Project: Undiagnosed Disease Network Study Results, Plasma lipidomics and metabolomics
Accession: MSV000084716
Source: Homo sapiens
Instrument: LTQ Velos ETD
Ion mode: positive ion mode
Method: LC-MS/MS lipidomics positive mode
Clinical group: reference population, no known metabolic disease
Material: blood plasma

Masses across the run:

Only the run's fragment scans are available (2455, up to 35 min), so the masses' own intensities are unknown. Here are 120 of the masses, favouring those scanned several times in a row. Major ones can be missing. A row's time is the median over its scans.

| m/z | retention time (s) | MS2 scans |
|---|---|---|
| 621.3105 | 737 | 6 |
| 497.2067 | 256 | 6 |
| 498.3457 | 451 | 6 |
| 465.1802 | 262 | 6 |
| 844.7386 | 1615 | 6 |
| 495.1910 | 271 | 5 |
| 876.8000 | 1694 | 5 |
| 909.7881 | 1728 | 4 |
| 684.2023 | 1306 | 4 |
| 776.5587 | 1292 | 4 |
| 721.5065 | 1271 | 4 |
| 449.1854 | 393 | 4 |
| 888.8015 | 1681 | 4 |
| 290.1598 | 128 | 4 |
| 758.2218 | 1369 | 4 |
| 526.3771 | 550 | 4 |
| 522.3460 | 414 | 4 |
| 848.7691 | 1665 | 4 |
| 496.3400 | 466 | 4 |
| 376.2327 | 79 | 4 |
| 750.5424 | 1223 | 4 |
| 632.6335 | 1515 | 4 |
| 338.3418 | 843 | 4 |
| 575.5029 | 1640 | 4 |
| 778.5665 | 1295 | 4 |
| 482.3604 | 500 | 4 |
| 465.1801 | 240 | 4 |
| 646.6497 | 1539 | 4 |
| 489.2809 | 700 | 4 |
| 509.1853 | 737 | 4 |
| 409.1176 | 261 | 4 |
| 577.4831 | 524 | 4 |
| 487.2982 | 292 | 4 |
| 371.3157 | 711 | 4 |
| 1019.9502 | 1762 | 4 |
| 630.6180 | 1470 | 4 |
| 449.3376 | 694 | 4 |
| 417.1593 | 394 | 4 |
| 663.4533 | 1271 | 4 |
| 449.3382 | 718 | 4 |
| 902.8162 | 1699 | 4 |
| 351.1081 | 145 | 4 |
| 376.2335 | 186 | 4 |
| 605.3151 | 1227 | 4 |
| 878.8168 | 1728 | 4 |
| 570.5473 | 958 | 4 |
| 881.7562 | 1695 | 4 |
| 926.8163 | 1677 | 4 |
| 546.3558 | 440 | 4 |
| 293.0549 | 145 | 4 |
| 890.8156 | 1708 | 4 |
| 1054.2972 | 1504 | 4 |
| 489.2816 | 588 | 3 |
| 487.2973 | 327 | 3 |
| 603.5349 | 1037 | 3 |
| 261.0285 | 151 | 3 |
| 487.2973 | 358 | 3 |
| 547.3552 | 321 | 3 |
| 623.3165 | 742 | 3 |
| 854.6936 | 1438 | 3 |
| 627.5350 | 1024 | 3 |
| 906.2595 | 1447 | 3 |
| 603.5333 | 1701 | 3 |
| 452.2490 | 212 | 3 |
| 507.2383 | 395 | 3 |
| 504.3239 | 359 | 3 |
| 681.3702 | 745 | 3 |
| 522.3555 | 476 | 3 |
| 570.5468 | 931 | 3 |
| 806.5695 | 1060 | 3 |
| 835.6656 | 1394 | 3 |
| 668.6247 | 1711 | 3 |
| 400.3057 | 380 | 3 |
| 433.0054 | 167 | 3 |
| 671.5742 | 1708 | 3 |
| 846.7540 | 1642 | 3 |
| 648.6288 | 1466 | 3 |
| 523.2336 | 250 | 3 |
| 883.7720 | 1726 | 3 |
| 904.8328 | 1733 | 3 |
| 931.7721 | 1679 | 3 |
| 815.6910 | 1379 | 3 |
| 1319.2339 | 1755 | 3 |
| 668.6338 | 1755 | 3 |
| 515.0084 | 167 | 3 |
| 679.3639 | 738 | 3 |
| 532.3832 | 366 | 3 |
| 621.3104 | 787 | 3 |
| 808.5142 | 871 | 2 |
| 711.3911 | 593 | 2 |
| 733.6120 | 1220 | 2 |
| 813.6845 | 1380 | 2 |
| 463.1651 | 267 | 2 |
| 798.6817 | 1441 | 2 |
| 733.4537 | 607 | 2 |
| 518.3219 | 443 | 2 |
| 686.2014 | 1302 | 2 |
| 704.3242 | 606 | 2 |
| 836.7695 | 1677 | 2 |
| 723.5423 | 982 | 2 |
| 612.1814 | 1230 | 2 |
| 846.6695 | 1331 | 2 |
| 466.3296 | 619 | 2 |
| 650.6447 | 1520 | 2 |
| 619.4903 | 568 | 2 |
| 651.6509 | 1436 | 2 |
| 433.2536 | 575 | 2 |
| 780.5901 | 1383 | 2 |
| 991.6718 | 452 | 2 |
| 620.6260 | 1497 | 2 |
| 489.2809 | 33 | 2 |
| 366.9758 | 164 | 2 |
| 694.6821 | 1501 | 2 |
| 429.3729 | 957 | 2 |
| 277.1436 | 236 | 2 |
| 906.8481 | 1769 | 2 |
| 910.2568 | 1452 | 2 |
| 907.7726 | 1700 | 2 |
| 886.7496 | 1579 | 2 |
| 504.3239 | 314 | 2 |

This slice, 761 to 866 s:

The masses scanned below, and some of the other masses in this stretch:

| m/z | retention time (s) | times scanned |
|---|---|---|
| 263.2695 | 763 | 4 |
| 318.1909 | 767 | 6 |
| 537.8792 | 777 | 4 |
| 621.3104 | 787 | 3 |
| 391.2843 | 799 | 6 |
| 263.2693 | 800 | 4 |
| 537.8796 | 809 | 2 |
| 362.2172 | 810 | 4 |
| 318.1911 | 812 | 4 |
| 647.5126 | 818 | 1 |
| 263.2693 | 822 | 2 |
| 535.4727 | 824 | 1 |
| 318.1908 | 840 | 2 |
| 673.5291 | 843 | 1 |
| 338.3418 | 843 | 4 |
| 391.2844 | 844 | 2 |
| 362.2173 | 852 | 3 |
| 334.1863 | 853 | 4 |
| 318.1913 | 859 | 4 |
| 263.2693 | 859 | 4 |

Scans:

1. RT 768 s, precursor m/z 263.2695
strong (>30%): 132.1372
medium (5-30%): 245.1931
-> Tentative composition C14H35N2O2+. This scan alone may not settle the call.

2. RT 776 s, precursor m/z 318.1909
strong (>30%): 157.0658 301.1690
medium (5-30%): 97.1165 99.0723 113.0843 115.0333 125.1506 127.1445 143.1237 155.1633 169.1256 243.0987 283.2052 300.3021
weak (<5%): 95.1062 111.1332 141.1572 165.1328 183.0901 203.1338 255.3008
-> Composition C15H28NO6+; not identified further. This scan alone may not settle the call.

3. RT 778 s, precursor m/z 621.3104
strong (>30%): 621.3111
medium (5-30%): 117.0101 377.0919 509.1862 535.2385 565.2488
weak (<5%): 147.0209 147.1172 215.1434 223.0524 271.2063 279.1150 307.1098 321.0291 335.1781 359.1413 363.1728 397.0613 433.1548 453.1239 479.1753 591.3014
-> Likely formula C33H50O7P2 ([M+H]+, ion C33H51O7P2+). This scan alone may not settle the call. (p = 0.89).
Peak assignments:
- 147.0209: C5H8O3P+
- 147.1172: C11H15+
- 223.0524: C11H12O3P+
- 271.2063: C19H27O+
- 279.1150: C15H20O3P+
- 307.1098: C16H20O4P+
- 321.0291: C11H15O7P2+
- 335.1781: C19H28O3P+
- 359.1413: C20H24O4P+
- 363.1728: C20H28O4P+
- 377.0919: C15H23O7P2+
- 397.0613: C17H19O7P2+
- 433.1548: C19H31O7P2+
- 453.1239: C21H27O7P2+
- 479.1753: C24H33O6P2+
- 509.1862: C25H35O7P2+
- 535.2385: C28H41O6P2+ (loss of C5H10O)
- 565.2488: C29H43O7P2+ (loss of C4H8)
- 591.3014: C32H49O6P2+ (loss of CH2O)
- 621.3111: C33H51O7P2+ (precursor)
Ranked candidates for C33H50O7P2 [M+H]+:
- CC(C)(C)c1ccc(OP2OCC3(CO2)COP(=O)(Oc2ccc(C(C)(C)C)cc2C(C)(C)C)OC3)c(C(C)(C)C)c1 (29%)
- CC(C)(C)c1ccc(OP2(=O)OCC3(CO2)COP(=O)(c2ccc(C(C)(C)C)cc2C(C)(C)C)OC3)c(C(C)(C)C)c1 (in silico) (3%)
- none of these (68%)

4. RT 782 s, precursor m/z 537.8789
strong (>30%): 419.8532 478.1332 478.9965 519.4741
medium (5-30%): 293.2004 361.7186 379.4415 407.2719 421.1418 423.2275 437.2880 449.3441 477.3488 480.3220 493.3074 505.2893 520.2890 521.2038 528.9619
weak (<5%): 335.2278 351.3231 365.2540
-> Tentative composition C21H10BrKNO5S2+. This scan alone may not settle the call.

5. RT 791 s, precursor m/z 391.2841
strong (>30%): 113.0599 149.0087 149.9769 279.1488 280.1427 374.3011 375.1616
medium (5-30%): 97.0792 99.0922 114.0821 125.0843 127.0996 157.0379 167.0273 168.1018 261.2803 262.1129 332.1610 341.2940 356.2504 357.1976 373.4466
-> Tentative composition C24H39O4+. This scan alone may not settle the call. Much of the strong signal is not assigned to this ion.

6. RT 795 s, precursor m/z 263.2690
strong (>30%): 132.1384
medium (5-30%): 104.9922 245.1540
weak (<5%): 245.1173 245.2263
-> Tentative composition C14H35N2O2+. (p = 0.74).
Peak assignments:
- 132.1384: C7H18NO+

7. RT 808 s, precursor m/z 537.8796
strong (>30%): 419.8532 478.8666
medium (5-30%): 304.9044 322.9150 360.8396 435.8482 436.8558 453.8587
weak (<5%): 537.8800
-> Likely inorganic or metal-containing ion. (p = 0.80)

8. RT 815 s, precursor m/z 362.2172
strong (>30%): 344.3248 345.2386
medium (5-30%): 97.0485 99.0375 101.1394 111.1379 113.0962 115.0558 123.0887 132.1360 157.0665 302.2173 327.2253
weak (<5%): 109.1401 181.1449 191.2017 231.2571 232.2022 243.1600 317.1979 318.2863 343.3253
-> Composition C17H32NO7+; not identified further. This scan alone may not settle the call.

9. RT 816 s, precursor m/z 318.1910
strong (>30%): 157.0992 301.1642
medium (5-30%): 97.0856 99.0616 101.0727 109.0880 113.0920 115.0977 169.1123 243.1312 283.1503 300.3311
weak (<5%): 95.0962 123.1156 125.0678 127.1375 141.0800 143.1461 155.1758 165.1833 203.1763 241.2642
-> Tentative composition C15H28NO6+.

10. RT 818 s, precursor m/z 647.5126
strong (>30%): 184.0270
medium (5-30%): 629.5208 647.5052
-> Tentative composition C35H72N2O6P+. This scan alone may not settle the call.

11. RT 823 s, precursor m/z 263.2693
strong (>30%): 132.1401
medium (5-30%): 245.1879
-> Tentative composition C14H35N2O2+. This scan alone may not settle the call. Much of the strong signal is not assigned to this ion.

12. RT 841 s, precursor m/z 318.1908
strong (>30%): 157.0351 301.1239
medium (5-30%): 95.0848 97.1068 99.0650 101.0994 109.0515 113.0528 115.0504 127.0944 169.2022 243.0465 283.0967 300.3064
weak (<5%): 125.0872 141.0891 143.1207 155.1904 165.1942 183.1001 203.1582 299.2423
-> Composition C15H28NO6+; not identified further. This scan alone may not settle the call. Much of the strong signal is not assigned to this ion.

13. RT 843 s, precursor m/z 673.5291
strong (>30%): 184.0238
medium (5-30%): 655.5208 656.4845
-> Tentative composition C37H74N2O6P+. This scan alone may not settle the call.

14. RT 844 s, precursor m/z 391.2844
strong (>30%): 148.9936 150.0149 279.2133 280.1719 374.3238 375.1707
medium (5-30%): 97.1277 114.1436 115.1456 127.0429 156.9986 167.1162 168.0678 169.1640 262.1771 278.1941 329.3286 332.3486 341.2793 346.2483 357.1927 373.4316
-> Tentative composition C24H39O4+. This scan alone may not settle the call. Much of the strong signal is not assigned to this ion.

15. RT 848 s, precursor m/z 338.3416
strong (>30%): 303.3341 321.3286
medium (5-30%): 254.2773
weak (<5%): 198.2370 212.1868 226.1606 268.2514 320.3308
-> Composition C22H44NO+; not identified further. This scan alone may not settle the call. Much of the strong signal is not assigned to this ion.

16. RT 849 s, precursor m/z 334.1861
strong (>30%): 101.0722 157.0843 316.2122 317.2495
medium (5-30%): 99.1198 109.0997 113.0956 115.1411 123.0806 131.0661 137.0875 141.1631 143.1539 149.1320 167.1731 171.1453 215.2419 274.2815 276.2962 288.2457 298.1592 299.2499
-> Small ions: 143.1539 C8H19N2+, 123.0806 C8H11O+.

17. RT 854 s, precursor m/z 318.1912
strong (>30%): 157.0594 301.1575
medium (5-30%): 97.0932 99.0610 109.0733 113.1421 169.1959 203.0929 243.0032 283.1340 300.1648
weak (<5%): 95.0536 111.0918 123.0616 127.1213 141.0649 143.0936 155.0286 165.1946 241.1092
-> Composition C15H28NO6+; not identified further. This scan alone may not settle the call. Much of the strong signal is not assigned to this ion.

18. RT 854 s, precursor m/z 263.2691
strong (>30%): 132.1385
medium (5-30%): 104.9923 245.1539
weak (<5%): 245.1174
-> Tentative composition C14H35N2O2+. (p = 0.74).
Peak assignments:
- 132.1385: C7H18NO+

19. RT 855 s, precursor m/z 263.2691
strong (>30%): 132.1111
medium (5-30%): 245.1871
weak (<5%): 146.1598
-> Tentative composition C14H35N2O2+. This scan alone may not settle the call. Much of the strong signal is not assigned to this ion.

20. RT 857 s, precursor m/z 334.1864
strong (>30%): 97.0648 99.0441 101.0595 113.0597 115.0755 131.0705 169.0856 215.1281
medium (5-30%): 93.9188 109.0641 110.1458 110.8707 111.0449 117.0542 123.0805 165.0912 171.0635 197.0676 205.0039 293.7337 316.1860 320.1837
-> Tentative composition C15H28NO7+. This spectrum alone may not be enough to confirm it. (p = 0.79).
Peak assignments:
- 97.0648: C6H9O+
- 99.0441: C5H7O2+
- 101.0595: C5H9O2+
- 109.0641: C7H9O+
- 111.0449: C6H7O2+
- 113.0597: C6H9O2+
- 115.0755: C6H11O2+
- 117.0542: C5H9O3+
- 123.0805: C8H11O+
- 131.0705: C6H11O3+
- 165.0912: C10H13O2+
- 169.0856: C9H13O3+
- 215.1281: C11H19O4+

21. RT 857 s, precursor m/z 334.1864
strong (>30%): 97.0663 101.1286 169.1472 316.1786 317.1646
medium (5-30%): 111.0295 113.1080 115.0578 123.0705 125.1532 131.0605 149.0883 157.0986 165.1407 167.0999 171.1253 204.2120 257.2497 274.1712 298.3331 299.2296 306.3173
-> Small ions: 131.0605 C8H7N2+, 113.1080 C6H13N2+.

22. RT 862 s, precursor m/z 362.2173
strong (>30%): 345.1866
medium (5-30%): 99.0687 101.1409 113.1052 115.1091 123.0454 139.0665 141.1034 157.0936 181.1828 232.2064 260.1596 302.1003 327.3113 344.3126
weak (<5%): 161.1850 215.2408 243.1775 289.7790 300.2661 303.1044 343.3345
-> Composition C17H32NO7+; not identified further. This scan alone may not settle the call.

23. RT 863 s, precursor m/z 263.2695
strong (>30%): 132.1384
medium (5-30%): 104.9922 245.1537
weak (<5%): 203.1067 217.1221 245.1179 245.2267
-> Tentative composition C14H35N2O2+. (p = 0.74).
Peak assignments:
- 132.1384: C7H18NO+

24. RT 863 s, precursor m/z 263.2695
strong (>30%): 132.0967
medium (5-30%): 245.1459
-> Tentative composition C14H35N2O2+. This scan alone may not settle the call. Much of the strong signal is not assigned to this ion.

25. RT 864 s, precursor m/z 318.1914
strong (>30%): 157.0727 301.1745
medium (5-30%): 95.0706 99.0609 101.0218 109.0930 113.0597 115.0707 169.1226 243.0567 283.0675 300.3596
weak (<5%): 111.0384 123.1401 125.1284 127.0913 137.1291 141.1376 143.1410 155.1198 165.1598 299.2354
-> Composition C15H28NO6+; not identified further. This scan alone may not settle the call. Much of the strong signal is not assigned to this ion.

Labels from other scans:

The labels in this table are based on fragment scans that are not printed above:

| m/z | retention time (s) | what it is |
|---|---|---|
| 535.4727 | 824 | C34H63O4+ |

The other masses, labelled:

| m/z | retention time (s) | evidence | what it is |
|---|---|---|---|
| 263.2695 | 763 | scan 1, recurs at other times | tentatively C14H35N2O2+ (perhaps background, or a peak's tail) |
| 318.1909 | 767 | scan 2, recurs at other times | probably C15H28NO6+ (perhaps background, or a peak's tail) |
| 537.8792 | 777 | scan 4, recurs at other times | tentatively C21H10BrKNO5S2+ (perhaps background, or a peak's tail) |
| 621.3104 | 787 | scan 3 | probably C33H50O7P2 [M+H]+ |
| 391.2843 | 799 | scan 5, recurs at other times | tentatively C24H39O4+ (the spectrum may be mixed) (perhaps background, or a peak's tail) |
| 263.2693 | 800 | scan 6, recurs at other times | tentatively C14H35N2O2+ (perhaps background, or a peak's tail) |
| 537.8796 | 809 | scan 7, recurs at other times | probably an inorganic or metal-containing ion (perhaps background, or a peak's tail) |
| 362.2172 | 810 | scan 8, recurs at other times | probably C17H32NO7+ (perhaps background, or a peak's tail) |
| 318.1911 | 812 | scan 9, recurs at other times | tentatively C15H28NO6+ (perhaps background, or a peak's tail) |
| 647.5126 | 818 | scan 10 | tentatively C35H72N2O6P+ |
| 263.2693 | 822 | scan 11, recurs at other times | tentatively C14H35N2O2+ (the spectrum may be mixed) (perhaps background, or a peak's tail) |
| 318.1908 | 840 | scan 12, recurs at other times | probably C15H28NO6+ (the spectrum may be mixed) (perhaps background, or a peak's tail) |
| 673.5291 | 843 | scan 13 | tentatively C37H74N2O6P+ |
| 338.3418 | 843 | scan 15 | probably C22H44NO+ (the spectrum may be mixed) |
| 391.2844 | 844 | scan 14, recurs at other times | tentatively C24H39O4+ (the spectrum may be mixed) (perhaps background, or a peak's tail) |
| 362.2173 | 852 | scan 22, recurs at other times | probably C17H32NO7+ (perhaps background, or a peak's tail) |
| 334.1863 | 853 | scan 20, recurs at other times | tentatively C15H28NO7+ (perhaps background, or a peak's tail) |
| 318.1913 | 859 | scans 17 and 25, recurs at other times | probably C15H28NO6+ (the spectrum may be mixed) (perhaps background, or a peak's tail) |
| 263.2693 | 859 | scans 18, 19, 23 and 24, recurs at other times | tentatively C14H35N2O2+ (perhaps background, or a peak's tail) |